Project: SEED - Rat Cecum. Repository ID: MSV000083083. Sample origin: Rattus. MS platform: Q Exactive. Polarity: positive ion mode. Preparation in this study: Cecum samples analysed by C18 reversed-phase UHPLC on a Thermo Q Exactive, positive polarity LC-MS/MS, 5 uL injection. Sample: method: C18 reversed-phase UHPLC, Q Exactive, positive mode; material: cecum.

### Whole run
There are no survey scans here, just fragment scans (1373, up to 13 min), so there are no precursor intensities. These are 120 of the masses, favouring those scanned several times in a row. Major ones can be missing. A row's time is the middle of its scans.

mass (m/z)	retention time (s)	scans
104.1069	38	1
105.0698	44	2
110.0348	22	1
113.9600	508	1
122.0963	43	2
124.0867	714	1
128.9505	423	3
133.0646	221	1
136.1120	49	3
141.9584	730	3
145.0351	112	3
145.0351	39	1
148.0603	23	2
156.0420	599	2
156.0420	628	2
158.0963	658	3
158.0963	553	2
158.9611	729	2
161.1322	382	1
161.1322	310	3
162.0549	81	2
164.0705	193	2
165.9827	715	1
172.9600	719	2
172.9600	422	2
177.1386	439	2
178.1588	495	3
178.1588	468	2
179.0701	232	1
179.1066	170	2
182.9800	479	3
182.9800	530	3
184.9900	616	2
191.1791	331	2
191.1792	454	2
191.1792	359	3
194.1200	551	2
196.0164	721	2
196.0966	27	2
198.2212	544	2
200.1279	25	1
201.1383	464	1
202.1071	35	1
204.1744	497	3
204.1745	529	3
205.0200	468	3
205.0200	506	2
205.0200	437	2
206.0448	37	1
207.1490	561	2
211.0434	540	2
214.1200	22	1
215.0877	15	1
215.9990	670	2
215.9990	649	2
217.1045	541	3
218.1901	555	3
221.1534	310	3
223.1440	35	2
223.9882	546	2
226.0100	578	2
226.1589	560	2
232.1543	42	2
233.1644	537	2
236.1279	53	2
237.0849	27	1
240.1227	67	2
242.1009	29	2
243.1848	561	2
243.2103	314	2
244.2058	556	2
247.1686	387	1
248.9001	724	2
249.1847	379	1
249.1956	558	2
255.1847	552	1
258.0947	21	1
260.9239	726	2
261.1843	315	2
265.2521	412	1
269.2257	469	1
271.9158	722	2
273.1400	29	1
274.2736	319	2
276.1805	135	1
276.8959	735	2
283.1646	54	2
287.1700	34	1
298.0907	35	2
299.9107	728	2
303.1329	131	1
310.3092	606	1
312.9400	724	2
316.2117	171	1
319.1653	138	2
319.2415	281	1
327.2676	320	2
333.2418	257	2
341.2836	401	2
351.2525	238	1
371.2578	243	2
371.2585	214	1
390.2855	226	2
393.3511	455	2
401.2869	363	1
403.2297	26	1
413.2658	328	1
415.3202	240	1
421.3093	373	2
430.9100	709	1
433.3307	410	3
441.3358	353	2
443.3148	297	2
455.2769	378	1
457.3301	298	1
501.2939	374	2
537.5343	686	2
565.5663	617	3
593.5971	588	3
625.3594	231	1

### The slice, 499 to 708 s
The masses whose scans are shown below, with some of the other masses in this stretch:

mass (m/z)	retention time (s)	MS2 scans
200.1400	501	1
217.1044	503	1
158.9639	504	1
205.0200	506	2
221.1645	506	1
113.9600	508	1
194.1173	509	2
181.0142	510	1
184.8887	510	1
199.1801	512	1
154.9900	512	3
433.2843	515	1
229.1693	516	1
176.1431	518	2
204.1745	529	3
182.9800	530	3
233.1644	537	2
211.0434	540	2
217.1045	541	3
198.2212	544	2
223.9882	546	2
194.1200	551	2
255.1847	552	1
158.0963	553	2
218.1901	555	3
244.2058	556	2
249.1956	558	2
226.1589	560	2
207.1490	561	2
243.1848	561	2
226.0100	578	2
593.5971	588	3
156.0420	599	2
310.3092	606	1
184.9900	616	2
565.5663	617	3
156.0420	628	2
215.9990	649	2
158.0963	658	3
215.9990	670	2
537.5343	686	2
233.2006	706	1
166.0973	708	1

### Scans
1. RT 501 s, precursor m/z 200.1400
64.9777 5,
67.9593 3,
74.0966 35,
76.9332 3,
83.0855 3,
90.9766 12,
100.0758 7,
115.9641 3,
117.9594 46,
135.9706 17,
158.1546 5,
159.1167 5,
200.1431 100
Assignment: Low-mass fragments fit 100.0758 C5H10NO+, 83.0855 C6H11+, 74.0966 C4H12N+. No formula scored well. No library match.

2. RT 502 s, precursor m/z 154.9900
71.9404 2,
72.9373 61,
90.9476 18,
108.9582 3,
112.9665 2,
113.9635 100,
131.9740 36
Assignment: Likely inorganic or metal-containing ion. (p = 0.80)

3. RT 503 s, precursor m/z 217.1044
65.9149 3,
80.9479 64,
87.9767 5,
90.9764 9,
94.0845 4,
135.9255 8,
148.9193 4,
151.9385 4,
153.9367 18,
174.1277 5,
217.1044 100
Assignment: Likely inorganic or metal-containing ion. (p = 0.80)

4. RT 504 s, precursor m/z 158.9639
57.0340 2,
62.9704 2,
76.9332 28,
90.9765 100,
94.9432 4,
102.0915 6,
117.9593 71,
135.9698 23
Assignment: Likely salt cluster ion. (p = 0.80)

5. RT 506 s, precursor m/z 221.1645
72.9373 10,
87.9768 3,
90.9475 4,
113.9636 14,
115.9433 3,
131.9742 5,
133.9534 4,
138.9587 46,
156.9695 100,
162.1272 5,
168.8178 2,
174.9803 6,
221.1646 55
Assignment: Likely inorganic or metal-containing ion. (p = 0.80)

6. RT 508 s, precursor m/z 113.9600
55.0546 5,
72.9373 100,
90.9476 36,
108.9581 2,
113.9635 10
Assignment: Likely inorganic or metal-containing ion. (p = 0.80)

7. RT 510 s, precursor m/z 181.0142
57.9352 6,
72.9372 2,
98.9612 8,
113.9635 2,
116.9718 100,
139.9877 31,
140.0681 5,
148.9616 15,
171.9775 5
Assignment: Likely inorganic or metal-containing ion. (p = 0.80)

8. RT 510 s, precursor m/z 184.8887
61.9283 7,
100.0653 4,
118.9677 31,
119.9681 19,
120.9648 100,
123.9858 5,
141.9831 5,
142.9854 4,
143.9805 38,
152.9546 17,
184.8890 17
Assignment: Likely inorganic or metal-containing ion. (p = 0.80)

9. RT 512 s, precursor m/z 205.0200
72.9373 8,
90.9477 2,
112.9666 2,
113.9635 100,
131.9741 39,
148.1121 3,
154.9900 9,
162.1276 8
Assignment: Likely inorganic or metal-containing ion. (p = 0.80)

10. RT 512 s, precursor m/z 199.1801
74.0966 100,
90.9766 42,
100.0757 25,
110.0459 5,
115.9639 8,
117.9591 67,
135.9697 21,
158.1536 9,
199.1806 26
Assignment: Ion formula probably C11H23N2O+.

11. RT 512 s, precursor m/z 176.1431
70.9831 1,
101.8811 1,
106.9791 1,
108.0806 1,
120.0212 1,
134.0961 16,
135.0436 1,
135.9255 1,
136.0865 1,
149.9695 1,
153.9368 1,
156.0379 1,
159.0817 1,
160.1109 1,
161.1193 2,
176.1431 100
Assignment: Composition C12H18N+; not identified further. This scan alone may not settle the call. (p = 0.97).
Peaks:
176.1431 = precursor
160.1109 = C11H14N+ loss of CH4
134.0961 = C9H12N+ loss of C3H6
108.0806 = C7H10N+ loss of C5H8

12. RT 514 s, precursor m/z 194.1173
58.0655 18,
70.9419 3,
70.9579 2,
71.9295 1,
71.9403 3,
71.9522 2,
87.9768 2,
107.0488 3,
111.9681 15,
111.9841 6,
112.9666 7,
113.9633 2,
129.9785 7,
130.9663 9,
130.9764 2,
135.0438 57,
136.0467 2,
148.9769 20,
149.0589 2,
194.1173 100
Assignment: C11H16NO2+; most likely C11H16NO2 as [M]+. No structure assigned. (p = 0.74).
Peaks:
194.1173 = precursor
135.0438 = C8H7O2+ loss of C3H9N
107.0488 = C7H7O+ loss of C4H9NO
58.0655 = C3H8N+ loss of C8H8O2
Ranked candidates for C11H16NO2 [M]+:
0.53 (4-carboxyphenyl)methyl-trimethylazanium, C[N+](C)(C)Cc1ccc(C(=O)O)cc1
0.47 none of these

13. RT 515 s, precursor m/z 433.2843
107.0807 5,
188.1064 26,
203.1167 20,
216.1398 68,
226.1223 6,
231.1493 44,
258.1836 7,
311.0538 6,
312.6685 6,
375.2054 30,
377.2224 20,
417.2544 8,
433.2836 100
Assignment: Composition C28H37N2O2+; not identified further. (p = 0.99). Class: Quinolines and derivatives.
Peaks:
433.2836 = precursor
417.2544 = C27H33N2O2+ loss of CH4
377.2224 = C24H29N2O2+ loss of C4H8
375.2054 = C24H27N2O2+ loss of C4H10
231.1493 = C14H19N2O+
226.1223 = C15H16NO+
203.1167 = C12H15N2O+
188.1064 = C12H14NO+
107.0807 = C3H11N2O2+

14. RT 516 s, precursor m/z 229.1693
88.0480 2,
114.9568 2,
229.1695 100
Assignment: Ion formula probably C15H21N2+. This scan alone may not settle the call.

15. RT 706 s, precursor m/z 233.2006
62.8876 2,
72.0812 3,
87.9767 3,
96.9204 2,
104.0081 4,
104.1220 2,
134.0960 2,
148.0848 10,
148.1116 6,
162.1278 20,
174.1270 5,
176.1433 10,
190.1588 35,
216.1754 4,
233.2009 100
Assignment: C15H25N2+; most likely C15H24N2 as [M+H]+. No structure assigned. (p = 0.85).
Peaks:
233.2009 = precursor
190.1588 = C13H20N+ loss of C2H5N
176.1433 = C12H18N+ loss of C3H7N
174.1270 = C12H16N+ loss of C3H9N
162.1278 = C11H16N+ loss of C4H9N
148.1116 = C10H14N+ loss of C5H11N
134.0960 = C9H12N+ loss of C6H13N
72.0812 = C4H10N+ loss of C11H15N

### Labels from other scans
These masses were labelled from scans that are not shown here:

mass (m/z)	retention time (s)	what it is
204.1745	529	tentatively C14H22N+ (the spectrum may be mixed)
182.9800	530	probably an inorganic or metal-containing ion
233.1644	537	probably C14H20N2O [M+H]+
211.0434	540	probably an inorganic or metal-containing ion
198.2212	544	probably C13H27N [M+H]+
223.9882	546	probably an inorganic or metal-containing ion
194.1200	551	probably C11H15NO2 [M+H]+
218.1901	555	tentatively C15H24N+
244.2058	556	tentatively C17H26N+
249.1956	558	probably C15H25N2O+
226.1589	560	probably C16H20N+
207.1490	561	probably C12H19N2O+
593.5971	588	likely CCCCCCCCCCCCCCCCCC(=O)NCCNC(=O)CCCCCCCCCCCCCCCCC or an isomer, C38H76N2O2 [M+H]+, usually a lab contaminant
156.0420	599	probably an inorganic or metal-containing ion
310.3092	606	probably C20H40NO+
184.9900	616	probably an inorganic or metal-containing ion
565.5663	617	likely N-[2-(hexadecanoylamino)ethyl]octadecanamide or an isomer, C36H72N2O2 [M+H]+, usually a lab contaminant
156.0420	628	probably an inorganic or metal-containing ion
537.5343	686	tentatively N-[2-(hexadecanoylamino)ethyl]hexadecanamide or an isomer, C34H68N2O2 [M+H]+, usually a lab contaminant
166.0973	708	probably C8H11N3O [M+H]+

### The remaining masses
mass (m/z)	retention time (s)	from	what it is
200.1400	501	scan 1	unknown
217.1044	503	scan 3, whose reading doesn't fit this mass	unknown
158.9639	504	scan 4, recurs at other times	probably a salt cluster ion (perhaps background, or a peak's tail)
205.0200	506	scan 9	probably an inorganic or metal-containing ion
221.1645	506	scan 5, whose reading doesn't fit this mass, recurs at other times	unknown (perhaps background, or a peak's tail)
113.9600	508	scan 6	probably an inorganic or metal-containing ion
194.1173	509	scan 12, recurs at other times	probably C11H16NO2 [M]+ (perhaps background, or a peak's tail)
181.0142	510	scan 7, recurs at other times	probably an inorganic or metal-containing ion (perhaps background, or a peak's tail)
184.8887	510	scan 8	probably an inorganic or metal-containing ion
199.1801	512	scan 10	tentatively C11H23N2O+
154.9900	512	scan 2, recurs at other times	probably an inorganic or metal-containing ion (perhaps background, or a peak's tail)
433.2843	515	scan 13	C28H37N2O2+
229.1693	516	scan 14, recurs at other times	tentatively C15H21N2+ (perhaps background, or a peak's tail)
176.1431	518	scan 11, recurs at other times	probably C12H18N+ (perhaps background, or a peak's tail)
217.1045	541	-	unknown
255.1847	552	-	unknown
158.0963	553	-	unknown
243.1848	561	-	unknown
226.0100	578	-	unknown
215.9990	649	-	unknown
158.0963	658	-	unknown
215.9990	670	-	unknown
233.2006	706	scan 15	probably C15H24N2 [M+H]+